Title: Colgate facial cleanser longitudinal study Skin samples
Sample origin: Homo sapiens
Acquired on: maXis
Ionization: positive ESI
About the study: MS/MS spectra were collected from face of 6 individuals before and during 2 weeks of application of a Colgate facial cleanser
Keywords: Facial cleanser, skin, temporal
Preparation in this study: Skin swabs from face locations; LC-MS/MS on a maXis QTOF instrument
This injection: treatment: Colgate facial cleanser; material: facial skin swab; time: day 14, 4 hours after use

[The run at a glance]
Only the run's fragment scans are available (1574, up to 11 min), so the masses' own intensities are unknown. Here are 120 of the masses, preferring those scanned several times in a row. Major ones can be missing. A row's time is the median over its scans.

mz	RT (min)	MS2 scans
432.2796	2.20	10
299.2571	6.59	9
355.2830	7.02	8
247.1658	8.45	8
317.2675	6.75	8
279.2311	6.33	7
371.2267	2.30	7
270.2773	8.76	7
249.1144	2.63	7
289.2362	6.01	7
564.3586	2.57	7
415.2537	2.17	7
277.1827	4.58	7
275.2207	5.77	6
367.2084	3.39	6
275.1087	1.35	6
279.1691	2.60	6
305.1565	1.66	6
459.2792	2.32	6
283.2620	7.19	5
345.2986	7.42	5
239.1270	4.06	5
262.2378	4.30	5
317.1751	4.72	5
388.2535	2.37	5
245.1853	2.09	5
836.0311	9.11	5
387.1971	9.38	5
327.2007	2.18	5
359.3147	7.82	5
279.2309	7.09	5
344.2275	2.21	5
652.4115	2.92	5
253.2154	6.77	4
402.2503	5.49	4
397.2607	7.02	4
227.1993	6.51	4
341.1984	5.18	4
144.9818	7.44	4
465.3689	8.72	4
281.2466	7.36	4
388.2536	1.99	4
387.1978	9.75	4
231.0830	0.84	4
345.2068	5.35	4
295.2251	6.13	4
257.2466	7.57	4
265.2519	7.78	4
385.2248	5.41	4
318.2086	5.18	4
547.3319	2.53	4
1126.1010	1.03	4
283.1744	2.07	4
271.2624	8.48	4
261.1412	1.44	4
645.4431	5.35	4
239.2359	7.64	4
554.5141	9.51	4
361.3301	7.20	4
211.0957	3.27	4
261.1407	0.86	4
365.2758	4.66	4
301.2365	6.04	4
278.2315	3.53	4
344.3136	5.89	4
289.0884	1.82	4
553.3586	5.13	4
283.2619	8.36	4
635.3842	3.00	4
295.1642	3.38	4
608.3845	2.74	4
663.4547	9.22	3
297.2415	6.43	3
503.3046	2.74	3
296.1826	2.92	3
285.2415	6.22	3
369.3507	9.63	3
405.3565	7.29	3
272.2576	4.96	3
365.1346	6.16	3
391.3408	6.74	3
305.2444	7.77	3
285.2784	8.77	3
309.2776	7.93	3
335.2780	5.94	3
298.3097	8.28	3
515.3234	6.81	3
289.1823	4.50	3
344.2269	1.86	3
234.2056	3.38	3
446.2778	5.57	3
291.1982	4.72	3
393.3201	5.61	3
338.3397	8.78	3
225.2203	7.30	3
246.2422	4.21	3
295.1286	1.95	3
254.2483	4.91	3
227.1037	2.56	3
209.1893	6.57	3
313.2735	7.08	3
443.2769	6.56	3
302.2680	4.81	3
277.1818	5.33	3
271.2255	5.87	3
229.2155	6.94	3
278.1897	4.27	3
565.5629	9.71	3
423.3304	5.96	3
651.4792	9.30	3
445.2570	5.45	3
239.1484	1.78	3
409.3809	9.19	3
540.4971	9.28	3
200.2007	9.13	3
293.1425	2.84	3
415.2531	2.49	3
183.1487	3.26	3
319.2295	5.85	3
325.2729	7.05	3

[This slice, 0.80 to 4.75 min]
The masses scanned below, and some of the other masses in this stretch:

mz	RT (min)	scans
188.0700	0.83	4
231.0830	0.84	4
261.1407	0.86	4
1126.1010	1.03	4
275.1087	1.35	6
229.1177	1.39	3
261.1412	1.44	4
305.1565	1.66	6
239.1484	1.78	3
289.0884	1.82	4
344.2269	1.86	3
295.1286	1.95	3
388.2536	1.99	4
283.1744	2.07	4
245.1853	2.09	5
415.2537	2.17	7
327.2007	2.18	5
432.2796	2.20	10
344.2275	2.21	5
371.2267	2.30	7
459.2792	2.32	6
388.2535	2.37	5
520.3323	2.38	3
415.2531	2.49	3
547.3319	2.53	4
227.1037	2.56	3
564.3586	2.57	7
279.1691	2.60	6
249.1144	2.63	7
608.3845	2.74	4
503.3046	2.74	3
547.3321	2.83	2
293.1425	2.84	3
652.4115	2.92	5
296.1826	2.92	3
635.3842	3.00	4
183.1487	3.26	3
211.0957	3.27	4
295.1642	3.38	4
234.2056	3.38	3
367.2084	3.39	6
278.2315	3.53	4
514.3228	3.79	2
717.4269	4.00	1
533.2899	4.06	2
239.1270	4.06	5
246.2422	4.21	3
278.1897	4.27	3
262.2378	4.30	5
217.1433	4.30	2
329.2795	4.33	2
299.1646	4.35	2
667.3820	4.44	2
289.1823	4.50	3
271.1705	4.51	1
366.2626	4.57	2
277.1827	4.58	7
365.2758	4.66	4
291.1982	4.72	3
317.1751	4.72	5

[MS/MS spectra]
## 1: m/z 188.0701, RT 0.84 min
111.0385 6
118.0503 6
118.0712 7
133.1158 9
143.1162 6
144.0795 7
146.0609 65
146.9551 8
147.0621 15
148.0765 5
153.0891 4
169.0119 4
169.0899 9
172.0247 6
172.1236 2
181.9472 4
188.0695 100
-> Composition C11H10NO2+; not identified further.
Peaks:
  188.0695 = C11H10NO2+ (precursor)
  146.0609 = C9H8NO+
  144.0795 = C10H10N+

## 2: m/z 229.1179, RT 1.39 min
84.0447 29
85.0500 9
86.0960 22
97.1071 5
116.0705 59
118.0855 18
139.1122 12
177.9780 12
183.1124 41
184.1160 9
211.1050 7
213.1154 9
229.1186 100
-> Level 3: C10H16N2O4 | [M+H]+ | Pyroglutamylvaline or isomer | CC(C)C(NC(=O)C1CCC(=O)N1)C(=O)O.
Peaks:
  229.1186 = C10H17N2O4+ (precursor)
  183.1124 = C9H15N2O2+
  118.0855 = C5H12NO2+
  116.0705 = C5H10NO2+
  86.0960 = C5H12N+
  84.0447 = C4H6NO+

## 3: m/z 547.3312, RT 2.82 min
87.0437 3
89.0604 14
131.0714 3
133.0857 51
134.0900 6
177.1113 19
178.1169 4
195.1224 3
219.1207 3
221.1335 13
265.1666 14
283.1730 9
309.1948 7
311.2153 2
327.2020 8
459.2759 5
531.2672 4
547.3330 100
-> Composition C24H51O13+; not identified further.
Peaks:
  547.3330 = C24H51O13+ (precursor)
  459.2759 = C20H43O11+
  327.2020 = C14H31O8+
  283.1730 = C12H27O7+
  221.1335 = C17H17+
  219.1207 = C10H19O5+
  195.1224 = C8H19O5+
  177.1113 = C8H17O4+
  133.0857 = C6H13O3+
  89.0604 = C4H9O2+
  87.0437 = C4H7O2+

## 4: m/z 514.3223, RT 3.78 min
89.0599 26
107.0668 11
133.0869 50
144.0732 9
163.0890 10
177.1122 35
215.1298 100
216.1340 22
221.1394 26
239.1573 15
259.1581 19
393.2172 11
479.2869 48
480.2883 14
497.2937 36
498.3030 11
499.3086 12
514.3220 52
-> Composition C23H48NO11+; not identified further.
Peaks:
  514.3220 = C23H48NO11+ (precursor)
  497.2937 = C23H45O11+
  479.2869 = C23H43O10+
  221.1394 = C10H21O5+
  177.1122 = C8H17O4+
  133.0869 = C6H13O3+
  89.0599 = C4H9O2+

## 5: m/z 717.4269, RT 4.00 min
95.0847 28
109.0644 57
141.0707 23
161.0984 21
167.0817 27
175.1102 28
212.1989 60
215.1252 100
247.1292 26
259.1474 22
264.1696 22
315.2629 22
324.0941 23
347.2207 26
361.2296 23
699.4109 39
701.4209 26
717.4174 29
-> Fragments with one fitting formula: 141.0707 C11H9+. No formula scored well. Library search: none.

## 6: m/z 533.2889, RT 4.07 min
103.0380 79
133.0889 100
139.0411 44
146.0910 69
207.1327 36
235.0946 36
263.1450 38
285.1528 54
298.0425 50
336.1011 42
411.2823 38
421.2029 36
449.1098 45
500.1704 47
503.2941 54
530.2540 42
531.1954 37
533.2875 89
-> Fragments with one fitting formula: 146.0910 C5H12N3O2+, 103.0380 C4H7O3+. No formula scored well. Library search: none.

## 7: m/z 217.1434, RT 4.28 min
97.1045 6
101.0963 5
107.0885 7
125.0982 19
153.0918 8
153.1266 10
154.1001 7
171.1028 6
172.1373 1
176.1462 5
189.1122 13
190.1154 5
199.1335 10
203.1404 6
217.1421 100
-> Ion C11H21O4+, likely [M+H]+ of C11H20O4; structure open.

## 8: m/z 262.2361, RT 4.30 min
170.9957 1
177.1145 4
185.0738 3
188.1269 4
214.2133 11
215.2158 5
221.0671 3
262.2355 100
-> Best ion formula, uncertain: C14H32NO3+. This scan alone may not settle the call.

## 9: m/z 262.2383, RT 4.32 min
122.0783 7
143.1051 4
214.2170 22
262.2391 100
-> Best ion formula, uncertain: C14H32NO3+.
Peaks:
  262.2391 = C14H32NO3+ (precursor)
  214.2170 = C13H28NO+
  143.1051 = C8H15O2+

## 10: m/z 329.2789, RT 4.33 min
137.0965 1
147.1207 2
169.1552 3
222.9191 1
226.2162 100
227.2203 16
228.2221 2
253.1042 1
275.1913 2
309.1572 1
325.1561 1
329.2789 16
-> Ion C18H37N2O3+, likely [M+H]+ of C18H36N2O3; structure open. This scan alone may not settle the call.
Peaks:
  329.2789 = C18H37N2O3+ (precursor)
  226.2162 = C14H28NO+

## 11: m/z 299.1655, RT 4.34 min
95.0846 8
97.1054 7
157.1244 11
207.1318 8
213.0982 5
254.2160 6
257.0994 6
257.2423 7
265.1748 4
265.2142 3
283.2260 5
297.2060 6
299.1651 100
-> Best ion formula, uncertain: C19H23O3+. This scan alone may not settle the call.

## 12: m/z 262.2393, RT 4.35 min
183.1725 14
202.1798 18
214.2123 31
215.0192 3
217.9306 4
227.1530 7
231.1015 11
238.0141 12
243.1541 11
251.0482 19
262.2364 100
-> Best ion formula, uncertain: C14H32NO3+. This scan alone may not settle the call.

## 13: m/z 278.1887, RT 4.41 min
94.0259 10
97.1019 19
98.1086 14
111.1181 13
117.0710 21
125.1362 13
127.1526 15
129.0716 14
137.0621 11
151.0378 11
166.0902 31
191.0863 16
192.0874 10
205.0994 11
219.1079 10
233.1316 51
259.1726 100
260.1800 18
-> Neutral losses: C2H7N to 233.1316. Fragments with one fitting formula: 117.0710 C9H9+, 97.1019 C7H13+. No formula scored well. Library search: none.

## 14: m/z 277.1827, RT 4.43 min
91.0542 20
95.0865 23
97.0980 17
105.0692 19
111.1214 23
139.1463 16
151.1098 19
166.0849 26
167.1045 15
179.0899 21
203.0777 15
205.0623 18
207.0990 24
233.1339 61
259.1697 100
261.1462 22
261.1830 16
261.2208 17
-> Fragments with one fitting formula: 95.0865 C7H11+. No formula scored well. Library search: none.

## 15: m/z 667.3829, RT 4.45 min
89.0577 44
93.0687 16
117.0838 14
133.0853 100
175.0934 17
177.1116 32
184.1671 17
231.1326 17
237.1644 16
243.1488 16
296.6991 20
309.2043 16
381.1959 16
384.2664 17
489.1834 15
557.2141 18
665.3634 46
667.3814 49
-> No formula scored well. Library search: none.

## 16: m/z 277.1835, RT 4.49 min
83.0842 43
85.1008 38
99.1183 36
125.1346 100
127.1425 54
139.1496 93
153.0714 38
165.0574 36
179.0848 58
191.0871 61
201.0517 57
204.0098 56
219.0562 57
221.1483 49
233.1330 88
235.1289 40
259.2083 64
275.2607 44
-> Best ion formula, uncertain: C14H29O3S+. This scan alone may not settle the call.

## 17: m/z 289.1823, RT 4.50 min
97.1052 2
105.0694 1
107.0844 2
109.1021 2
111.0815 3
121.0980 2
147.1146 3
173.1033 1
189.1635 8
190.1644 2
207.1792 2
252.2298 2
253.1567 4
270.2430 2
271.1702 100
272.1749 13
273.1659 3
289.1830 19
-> Ion C15H29O3S+, likely [M+H]+ of C15H28O3S; structure open. This scan alone may not settle the call.
Peaks:
  289.1830 = C15H29O3S+ (precursor)
  271.1702 = C15H27O2S+
  189.1635 = C14H21+

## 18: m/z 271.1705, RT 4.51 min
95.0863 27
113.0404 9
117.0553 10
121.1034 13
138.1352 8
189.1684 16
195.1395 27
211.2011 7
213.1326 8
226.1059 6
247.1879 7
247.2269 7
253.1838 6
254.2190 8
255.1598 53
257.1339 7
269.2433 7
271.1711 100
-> Fragments with one fitting formula: 95.0863 C7H11+. No formula scored well. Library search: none.

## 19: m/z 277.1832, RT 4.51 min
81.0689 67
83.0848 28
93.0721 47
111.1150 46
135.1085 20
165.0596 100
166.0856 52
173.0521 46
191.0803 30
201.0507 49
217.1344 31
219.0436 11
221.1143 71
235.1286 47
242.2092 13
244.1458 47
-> Best ion formula, uncertain: C14H29O3S+. This scan alone may not settle the call.

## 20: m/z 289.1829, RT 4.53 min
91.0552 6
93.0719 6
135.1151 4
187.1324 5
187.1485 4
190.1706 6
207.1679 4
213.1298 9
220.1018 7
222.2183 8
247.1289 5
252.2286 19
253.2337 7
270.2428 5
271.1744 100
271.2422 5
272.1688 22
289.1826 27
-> Best ion formula, uncertain: C15H29O3S+. This scan alone may not settle the call.

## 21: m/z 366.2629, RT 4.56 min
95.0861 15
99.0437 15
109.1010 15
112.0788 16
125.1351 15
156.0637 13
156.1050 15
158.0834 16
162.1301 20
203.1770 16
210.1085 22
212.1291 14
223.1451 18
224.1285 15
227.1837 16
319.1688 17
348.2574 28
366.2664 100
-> Best ion formula, uncertain: C21H36NO4+. This scan alone may not settle the call.

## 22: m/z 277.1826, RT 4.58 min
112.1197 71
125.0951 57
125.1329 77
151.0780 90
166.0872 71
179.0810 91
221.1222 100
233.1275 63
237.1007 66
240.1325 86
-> Best ion formula, uncertain: C14H29O3S+. This scan alone may not settle the call.

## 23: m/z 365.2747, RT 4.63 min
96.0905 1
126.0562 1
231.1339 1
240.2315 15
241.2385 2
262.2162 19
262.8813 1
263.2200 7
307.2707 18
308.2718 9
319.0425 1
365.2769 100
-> [M+Na]+ of C19H38N2O3: Lauramidopropyl betaine, CCCCCCCCCCCC(=O)NCCC[N+](C)(C)CC(=O)[O-], or an isomer much like it.
Peaks:
  365.2769 = C19H38N2NaO3+ (precursor)
  307.2707 = C17H36N2NaO+
  262.2162 = C17H28NO+
  240.2315 = C15H30NO+

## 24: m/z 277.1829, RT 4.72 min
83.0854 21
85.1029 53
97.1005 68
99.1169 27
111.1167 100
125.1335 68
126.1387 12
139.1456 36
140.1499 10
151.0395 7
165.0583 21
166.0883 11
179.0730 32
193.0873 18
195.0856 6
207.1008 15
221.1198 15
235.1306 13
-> Composition C14H29O3S+; not identified further.
Peaks:
  221.1198 = C10H21O3S+
  193.0873 = C8H17O3S+
  179.0730 = C7H15O3S+
  165.0583 = C6H13O3S+
  125.1335 = C9H17+
  111.1167 = C8H15+
  99.1169 = C7H15+
  97.1005 = C7H13+
  83.0854 = C6H11+

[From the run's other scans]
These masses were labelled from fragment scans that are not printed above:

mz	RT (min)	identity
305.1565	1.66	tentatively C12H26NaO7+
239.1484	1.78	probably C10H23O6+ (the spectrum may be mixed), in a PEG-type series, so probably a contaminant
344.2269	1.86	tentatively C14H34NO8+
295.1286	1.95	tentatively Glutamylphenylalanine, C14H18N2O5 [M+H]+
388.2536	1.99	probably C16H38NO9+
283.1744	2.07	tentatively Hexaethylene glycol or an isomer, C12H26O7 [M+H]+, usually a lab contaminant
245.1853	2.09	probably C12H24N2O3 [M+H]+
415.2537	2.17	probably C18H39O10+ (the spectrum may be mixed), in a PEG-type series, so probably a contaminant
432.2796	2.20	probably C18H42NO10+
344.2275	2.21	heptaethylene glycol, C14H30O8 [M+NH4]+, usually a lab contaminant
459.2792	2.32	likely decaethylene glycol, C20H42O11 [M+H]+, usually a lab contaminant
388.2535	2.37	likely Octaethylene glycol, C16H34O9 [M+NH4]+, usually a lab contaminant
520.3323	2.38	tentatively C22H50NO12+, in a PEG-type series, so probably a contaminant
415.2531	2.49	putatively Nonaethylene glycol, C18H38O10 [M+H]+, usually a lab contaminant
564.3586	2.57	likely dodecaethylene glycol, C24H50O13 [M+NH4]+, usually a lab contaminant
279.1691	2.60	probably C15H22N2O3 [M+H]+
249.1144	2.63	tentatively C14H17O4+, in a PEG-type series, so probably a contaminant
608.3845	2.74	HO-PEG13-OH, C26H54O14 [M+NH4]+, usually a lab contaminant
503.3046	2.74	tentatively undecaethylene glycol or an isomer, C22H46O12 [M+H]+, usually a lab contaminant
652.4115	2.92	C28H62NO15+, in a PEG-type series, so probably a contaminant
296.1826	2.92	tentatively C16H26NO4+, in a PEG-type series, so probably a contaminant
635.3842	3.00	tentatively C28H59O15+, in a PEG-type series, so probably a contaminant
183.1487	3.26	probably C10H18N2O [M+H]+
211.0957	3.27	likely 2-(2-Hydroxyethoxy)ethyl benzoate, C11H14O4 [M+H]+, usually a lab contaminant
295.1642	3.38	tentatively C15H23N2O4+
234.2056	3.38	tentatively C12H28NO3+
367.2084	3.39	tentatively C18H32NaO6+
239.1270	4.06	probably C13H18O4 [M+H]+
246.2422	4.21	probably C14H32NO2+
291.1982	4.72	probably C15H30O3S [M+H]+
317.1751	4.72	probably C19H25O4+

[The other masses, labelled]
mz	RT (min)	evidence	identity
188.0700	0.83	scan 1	C11H10NO2+
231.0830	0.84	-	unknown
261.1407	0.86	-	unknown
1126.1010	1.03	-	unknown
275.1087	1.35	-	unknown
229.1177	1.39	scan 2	tentatively Pyroglutamylvaline or an isomer, C10H16N2O4 [M+H]+
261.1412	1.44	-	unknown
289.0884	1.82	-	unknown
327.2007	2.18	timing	probably [M+H]+ of the molecule that gives 344.2275 (heptaethylene glycol), usually a lab contaminant
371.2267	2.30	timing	probably [M+H]+ of the molecule that gives 388.2535 (likely Octaethylene glycol), usually a lab contaminant
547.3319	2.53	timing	probably [M+H]+ of the molecule that gives 564.3586 (likely dodecaethylene glycol), usually a lab contaminant
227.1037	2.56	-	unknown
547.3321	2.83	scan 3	C24H51O13+, in a PEG-type series, so probably a contaminant
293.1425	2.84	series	likely an ethoxylated polymer, in a series with steps of C2H4O
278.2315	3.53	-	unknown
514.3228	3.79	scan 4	C23H48NO11+
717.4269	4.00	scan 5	unknown
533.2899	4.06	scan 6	unknown
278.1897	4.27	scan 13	unknown
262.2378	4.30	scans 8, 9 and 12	tentatively C14H32NO3+
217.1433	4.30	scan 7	probably C11H20O4 [M+H]+
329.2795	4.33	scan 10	probably C18H36N2O3 [M+H]+
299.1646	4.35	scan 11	tentatively C19H23O3+
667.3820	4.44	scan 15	unknown
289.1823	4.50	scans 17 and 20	probably C15H28O3S [M+H]+
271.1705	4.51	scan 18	unknown
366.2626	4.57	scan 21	tentatively C21H36NO4+
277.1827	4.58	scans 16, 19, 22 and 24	tentatively C14H29O3S+
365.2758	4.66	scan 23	Lauramidopropyl betaine or an isomer, C19H38N2O3 [M+Na]+, usually a lab contaminant

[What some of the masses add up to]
- At 2.21 min, 2 masses probably come from one molecule, heptaethylene glycol (C14H30O8), usually a lab contaminant: 344.2275 [M+NH4]+ and 327.2007 [M+H]+.
- At 2.37 min, 2 masses probably come from one molecule, likely Octaethylene glycol (C16H34O9), usually a lab contaminant: 388.2535 [M+NH4]+ and 371.2267 [M+H]+.
- At 2.57 min, 2 masses probably come from one molecule, likely dodecaethylene glycol (C24H50O13), usually a lab contaminant: 564.3586 [M+NH4]+ and 547.3319 [M+H]+.